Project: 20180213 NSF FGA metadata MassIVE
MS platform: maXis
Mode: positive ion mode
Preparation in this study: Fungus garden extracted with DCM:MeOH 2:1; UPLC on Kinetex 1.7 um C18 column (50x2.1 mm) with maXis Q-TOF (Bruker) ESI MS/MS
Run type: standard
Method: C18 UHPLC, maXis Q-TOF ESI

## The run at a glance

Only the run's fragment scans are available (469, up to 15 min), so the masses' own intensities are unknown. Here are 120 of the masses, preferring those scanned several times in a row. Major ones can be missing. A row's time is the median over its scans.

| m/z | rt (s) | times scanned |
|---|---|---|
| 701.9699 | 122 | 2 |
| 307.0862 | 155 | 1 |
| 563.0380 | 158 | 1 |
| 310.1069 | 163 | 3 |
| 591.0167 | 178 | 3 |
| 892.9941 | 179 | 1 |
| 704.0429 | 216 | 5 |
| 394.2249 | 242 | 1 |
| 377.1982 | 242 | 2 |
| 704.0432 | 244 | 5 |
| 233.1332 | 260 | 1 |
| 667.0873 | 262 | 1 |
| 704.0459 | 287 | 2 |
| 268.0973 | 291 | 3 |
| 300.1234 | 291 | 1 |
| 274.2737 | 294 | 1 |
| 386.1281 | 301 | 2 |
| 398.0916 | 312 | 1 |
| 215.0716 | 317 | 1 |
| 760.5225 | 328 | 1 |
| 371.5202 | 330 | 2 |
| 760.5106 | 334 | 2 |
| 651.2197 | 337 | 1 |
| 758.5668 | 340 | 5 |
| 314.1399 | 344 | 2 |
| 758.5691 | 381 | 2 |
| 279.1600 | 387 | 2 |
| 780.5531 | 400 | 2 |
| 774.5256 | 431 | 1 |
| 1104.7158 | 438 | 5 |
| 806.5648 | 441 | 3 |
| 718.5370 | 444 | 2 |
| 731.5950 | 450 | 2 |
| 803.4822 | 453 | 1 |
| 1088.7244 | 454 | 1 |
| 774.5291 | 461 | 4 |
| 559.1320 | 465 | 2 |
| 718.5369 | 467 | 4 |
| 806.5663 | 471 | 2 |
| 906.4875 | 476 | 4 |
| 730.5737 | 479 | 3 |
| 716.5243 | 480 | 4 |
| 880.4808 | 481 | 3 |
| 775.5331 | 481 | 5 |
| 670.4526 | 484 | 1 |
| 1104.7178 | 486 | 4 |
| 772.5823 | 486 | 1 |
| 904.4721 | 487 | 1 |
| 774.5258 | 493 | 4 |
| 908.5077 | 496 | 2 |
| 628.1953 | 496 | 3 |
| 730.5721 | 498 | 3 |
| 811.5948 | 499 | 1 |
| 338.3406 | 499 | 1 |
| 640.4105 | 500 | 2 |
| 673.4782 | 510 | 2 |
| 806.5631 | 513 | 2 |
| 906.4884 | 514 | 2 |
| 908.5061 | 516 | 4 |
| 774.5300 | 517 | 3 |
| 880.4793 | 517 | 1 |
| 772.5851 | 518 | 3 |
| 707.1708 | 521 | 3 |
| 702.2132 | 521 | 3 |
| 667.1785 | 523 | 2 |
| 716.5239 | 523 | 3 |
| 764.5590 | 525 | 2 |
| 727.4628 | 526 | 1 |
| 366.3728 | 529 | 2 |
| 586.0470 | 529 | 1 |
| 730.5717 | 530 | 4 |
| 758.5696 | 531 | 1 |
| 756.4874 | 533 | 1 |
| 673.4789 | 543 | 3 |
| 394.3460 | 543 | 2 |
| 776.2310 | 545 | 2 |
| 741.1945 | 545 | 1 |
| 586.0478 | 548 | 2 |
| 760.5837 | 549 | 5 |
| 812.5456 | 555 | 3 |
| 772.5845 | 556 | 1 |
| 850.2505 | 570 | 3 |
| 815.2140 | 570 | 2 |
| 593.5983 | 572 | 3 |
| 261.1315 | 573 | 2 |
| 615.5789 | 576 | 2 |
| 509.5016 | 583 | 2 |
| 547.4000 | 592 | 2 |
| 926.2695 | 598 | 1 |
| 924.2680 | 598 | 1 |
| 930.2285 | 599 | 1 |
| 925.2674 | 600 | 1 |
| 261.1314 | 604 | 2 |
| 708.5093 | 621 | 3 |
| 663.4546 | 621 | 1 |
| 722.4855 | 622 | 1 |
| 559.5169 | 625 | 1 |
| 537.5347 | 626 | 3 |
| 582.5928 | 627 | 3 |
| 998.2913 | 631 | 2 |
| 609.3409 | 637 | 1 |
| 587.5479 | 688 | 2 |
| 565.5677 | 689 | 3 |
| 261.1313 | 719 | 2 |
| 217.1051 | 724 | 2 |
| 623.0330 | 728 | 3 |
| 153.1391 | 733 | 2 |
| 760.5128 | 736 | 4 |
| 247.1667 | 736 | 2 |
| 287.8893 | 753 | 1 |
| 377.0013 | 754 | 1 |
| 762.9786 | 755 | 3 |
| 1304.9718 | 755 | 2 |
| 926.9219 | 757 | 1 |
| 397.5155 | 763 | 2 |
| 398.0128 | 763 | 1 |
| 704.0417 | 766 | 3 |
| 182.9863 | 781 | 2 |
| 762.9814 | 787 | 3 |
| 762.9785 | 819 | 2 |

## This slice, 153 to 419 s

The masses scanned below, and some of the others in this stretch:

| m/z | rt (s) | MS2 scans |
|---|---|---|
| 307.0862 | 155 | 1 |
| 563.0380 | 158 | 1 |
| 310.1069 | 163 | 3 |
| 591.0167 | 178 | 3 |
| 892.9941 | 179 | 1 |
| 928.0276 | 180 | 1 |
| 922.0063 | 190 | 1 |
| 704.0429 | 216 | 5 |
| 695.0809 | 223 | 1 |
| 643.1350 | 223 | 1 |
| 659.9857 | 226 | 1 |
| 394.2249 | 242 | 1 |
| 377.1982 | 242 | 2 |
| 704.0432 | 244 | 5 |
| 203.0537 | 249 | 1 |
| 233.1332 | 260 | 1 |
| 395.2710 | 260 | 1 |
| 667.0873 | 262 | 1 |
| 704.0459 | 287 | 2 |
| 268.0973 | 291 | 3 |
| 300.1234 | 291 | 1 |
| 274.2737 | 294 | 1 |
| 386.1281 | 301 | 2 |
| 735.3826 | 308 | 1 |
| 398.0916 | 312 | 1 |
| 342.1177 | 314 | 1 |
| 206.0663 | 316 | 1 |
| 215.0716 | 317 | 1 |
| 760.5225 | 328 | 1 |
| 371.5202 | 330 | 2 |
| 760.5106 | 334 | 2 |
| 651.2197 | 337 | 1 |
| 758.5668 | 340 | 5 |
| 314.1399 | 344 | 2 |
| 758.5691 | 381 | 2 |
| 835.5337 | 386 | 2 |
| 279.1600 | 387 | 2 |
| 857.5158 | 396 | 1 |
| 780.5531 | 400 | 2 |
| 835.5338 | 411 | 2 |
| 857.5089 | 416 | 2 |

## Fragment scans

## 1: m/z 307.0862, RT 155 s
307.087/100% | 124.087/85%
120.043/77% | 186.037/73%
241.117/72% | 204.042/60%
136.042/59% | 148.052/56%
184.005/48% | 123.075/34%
Likely formula C13H14N4O3S ([M+H]+, ion C13H15N4O3S+).
Possible structures for C13H14N4O3S [M+H]+ (probability): 0.14 C=Nc1ccc(S(=O)(=O)Nc2nc(C)cc(C)n2)cc1O (in silico) | 0.11 formylsulfamethin, Cc1cc(NS(=O)(=O)c2ccc(NC=O)cc2)nc(C)n1 | 0.04 Cc1cc(C)nc(NS(=O)(=O)c2ccc(NC=O)cc2)n1 | 0.71 not listed

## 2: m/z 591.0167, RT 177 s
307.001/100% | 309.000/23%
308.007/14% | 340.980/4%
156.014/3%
Ion formula C20H18Cl2N8NaO4S2+; adduct and structure open.

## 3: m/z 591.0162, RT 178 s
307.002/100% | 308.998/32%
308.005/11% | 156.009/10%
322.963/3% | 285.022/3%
Ion formula C20H18Cl2N8NaO4S2+; adduct and structure open.

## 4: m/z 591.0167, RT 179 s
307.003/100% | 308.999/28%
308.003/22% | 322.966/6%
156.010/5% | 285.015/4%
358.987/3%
Ion formula C20H18Cl2N8NaO4S2+; adduct and structure open. Likely class: Benzene and substituted derivatives.

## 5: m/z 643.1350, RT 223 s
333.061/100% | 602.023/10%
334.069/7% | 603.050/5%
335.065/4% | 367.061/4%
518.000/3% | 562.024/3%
Ion formula probably C24H28N8NaO8S2+.

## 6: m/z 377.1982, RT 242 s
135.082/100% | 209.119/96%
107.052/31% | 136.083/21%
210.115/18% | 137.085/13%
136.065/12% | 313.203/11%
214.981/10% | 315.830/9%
Ion formula probably C21H29O6+. This scan alone may not settle the call.

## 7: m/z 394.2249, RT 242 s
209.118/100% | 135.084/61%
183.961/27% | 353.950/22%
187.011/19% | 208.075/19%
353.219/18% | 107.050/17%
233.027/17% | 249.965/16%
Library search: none. Tentative formulas, best first: C18H36NO6S+ 0.10. By mass alone: 107.050 C7H7O+.

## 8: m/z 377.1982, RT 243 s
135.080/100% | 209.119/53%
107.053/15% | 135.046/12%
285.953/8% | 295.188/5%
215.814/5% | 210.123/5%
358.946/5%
Likely Bisphenol A bis(2,3-dihydroxypropyl) ether, CC(C)(c1ccc(OCC(O)CO)cc1)c1ccc(OCC(O)CO)cc1 (C21H28O6, [M+H]+). This scan alone may not settle the call.
Possible structures for C21H28O6 [M+H]+ (probability): 0.77 Bisphenol A bis(2,3-dihydroxypropyl) ether, CC(C)(c1ccc(OCC(O)CO)cc1)c1ccc(OCC(O)CO)cc1 | 0.23 not listed

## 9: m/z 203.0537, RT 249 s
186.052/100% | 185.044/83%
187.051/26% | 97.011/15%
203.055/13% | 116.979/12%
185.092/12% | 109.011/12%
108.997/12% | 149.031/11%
Ion formula C12H11OS+; adduct and structure open. This scan alone may not settle the call. Some main peaks are unassigned, so the spectrum may be mixed.

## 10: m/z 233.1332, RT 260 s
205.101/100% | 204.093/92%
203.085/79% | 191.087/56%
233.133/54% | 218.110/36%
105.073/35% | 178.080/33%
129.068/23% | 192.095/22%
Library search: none. Tentative formulas, best first: C18H17+ 0.72. Precursor loses C2H4 to 205.101, C3H6 to 191.087.

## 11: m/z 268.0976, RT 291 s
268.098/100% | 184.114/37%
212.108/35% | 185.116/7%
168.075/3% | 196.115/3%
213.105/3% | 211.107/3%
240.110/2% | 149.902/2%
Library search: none. Tentative formulas, best first: C13H18NO3S+ 0.32.

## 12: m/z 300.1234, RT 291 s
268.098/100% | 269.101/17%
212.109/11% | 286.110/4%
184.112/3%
Likely formula C17H17NO4 ([M+H]+, ion C17H18NO4+).
Possible structures for C17H17NO4 [M+H]+ (probability): 0.20 COC(=O)c1cc2cc3c4c(c2oc1=O)CCCN4CCC3 (in silico) | 0.80 not listed

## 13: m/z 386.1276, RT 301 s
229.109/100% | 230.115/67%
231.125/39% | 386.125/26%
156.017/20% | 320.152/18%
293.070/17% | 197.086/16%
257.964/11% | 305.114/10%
Likely formula C18H19N5O3S ([M+H]+, ion C18H20N5O3S+).

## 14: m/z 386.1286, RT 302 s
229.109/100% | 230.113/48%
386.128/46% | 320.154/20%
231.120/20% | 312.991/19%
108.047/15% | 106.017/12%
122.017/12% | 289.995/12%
Likely formula C18H19N5O3S ([M+H]+, ion C18H20N5O3S+).
Possible structures for C18H19N5O3S [M+H]+ (probability): 0.13 Nc1ccc(S(=O)(=O)Nc2nc3ccccc3nc2N2CCOCC2)cc1 | 0.12 COc1ccc(C)c(Nc2nccnc2NS(=O)(=O)c2cccc(N)c2)c1 | 0.75 not listed

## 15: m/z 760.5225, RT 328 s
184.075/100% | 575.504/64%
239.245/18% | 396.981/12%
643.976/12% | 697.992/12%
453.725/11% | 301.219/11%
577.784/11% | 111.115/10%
ether phosphatidylcholine; PC O-36:8; C44H74NO7P; [M+H]+.

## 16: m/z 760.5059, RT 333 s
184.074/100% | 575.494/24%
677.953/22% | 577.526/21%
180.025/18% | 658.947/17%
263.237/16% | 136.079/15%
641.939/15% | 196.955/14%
A weak lead: PS 34:2, C40H74NO10P, [M+H]+.

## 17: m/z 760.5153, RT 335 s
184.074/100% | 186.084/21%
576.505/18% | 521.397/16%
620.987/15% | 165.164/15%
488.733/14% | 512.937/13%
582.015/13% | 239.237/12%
A weak lead: PS 34:2, C40H74NO10P, [M+H]+.

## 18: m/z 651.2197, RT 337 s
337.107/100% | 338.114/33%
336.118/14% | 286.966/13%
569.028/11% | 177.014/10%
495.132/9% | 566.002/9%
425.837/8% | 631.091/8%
Likely Diethylene glycol dibenzoate, O=C(OCCOCCOC(=O)c1ccccc1)c1ccccc1 (C18H18O5, [2M+Na]+). Another ion of the same compound would help confirm this.

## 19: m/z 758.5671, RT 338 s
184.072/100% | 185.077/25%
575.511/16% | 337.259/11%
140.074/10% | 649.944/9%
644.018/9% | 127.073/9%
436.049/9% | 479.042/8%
PC 34:2, C42H80NO8P, [M+H]+; phosphatidylcholine by its class-specific fragments.

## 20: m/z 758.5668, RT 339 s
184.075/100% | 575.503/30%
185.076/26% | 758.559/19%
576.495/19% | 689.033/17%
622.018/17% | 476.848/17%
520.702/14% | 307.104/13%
Fragments are those of a phosphatidylcholine. Mass fits PC 34:2, C42H80NO8P, as [M+H]+.

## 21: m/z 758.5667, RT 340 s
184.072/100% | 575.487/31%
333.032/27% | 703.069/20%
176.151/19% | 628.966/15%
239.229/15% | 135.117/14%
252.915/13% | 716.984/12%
PC 34:2, C42H80NO8P, [M+H]+; phosphatidylcholine by its class-specific fragments. Only the total of carbons and double bonds is known.

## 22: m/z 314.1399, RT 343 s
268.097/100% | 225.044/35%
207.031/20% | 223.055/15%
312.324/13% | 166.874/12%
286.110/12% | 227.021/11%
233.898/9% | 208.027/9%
[M+H]+ of C18H19NO4; best candidate, uncertain: Coumarin 314, CCOC(=O)c1cc2cc3c4c(c2oc1=O)CCCN4CCC3.

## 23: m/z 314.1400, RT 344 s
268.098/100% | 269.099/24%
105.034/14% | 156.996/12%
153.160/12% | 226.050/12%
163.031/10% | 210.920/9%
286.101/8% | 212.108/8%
Likely Coumarin 314, CCOC(=O)c1cc2cc3c4c(c2oc1=O)CCCN4CCC3 (C18H19NO4, [M+H]+).
Possible structures for C18H19NO4 [M+H]+ (probability): 0.87 Coumarin 314, CCOC(=O)c1cc2cc3c4c(c2oc1=O)CCCN4CCC3 | 0.13 not listed

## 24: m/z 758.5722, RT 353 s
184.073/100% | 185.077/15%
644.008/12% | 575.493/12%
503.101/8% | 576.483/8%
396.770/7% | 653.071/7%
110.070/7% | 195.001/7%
Fragments are those of a phosphatidylcholine. Mass fits PC 34:2, C42H80NO8P, as [M+H]+.

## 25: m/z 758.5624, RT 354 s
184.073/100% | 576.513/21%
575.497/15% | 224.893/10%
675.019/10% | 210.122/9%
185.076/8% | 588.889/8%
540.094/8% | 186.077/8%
A weak lead: PC 34:2, C42H80NO8P, [M+H]+.

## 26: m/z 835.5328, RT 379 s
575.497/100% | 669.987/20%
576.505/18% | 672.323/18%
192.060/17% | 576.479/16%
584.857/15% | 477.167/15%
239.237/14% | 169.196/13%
Likely formula C43H79O13P ([M+H]+, ion C43H80O13P+).

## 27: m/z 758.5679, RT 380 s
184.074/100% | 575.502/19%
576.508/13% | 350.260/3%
PC 34:2, C42H80NO8P, [M+H]+; phosphatidylcholine by its class-specific fragments.

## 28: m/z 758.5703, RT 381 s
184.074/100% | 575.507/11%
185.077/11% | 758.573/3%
PC 34:2, C42H80NO8P, [M+H]+; phosphatidylcholine by its class-specific fragments. Sum composition; the individual chains are not resolved.

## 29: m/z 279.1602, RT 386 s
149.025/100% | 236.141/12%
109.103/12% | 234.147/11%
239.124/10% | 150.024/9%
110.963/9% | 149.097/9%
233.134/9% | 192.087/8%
Likely formula C16H22O4 ([M+H]+, ion C16H23O4+).

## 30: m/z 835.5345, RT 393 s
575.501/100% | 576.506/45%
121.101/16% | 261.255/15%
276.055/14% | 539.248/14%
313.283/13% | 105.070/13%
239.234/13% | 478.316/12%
Likely the lipid PI 34:2 (C43H79O13P, [M+H]+).

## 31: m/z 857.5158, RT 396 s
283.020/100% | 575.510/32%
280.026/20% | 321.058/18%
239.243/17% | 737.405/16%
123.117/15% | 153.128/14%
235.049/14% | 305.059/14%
Likely the lipid PI 34:2 (C43H79O13P, [M+Na]+).

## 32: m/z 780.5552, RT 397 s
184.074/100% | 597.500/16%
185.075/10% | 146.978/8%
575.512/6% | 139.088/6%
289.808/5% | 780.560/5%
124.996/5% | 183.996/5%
Likely the lipid PC 36:5 (C44H78NO8P, [M+H]+).

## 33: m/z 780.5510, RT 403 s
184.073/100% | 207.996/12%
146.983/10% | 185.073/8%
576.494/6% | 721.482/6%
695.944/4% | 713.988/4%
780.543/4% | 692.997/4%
Likely formula C44H78NO8P ([M+H]+, ion C44H79NO8P+).

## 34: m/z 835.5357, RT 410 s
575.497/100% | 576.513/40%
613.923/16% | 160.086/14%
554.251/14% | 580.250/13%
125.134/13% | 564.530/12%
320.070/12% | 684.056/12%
Ion formula probably C43H80O13P+.

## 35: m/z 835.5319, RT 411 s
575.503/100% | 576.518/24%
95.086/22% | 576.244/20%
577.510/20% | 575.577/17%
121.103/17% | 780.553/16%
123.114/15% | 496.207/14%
Likely the lipid PI 34:2 (C43H79O13P, [M+H]+).

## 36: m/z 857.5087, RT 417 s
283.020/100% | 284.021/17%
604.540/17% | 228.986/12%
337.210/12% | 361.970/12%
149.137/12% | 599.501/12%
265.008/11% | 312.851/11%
Ion formula probably C43H79NaO13P+.

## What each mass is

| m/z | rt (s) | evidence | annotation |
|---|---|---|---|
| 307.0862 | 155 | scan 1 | probably C13H14N4O3S [M+H]+ |
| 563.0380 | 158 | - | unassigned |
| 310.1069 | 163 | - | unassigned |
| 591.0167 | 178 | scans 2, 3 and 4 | C20H18Cl2N8NaO4S2+ |
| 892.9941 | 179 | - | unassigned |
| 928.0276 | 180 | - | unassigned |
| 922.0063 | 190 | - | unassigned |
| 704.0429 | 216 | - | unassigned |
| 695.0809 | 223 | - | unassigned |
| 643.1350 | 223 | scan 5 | tentatively C24H28N8NaO8S2+ |
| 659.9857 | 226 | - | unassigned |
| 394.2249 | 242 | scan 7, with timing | probably [M+NH4]+ of the molecule that gives 377.1982 (likely Bisphenol A bis(2,3-dihydroxypropyl) ether), usually a lab contaminant |
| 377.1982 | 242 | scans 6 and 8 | likely Bisphenol A bis(2,3-dihydroxypropyl) ether, C21H28O6 [M+H]+, usually a lab contaminant |
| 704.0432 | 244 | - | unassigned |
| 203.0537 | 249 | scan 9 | probably C12H11OS+ (the spectrum may be mixed) |
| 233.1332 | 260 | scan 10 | unassigned |
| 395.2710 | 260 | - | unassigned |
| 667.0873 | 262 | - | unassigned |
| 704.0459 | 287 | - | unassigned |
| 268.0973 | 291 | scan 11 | unassigned |
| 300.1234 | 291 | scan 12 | probably C17H17NO4 [M+H]+ |
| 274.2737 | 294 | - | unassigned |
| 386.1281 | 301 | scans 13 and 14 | probably C18H19N5O3S [M+H]+ |
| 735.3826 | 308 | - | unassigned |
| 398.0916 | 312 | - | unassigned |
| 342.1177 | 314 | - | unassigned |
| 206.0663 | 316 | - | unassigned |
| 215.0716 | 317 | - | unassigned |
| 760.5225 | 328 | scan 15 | PC O-36:8, C44H74NO7P [M+H]+ |
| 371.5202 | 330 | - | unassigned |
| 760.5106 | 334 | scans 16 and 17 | tentatively PS 34:2, C40H74NO10P [M+H]+ |
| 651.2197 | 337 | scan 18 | likely Diethylene glycol dibenzoate, C18H18O5 [2M+Na]+, usually a lab contaminant |
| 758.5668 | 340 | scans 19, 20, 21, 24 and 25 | PC 34:2, C42H80NO8P [M+H]+ |
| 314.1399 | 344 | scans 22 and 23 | likely Coumarin 314, C18H19NO4 [M+H]+, usually a lab contaminant |
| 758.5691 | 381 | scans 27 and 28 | PC 34:2, C42H80NO8P [M+H]+ |
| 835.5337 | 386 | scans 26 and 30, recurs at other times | likely PI 34:2, C43H79O13P [M+H]+ (perhaps background, or a peak's tail) |
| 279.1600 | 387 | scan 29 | probably C16H22O4 [M+H]+ |
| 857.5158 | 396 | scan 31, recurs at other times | likely PI 34:2, C43H79O13P [M+Na]+ (perhaps background, or a peak's tail) |
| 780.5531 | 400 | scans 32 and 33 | likely PC 36:5, C44H78NO8P [M+H]+ |
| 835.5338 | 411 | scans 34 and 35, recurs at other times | likely PI 34:2, C43H79O13P [M+H]+ (perhaps background, or a peak's tail) |
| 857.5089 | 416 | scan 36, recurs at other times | tentatively C43H79NaO13P+ (perhaps background, or a peak's tail) |

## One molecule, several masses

- At 242 s, 2 masses probably come from one molecule, likely Bisphenol A bis(2,3-dihydroxypropyl) ether (C21H28O6), usually a lab contaminant: 377.1982 [M+H]+ and 394.2249 [M+NH4]+.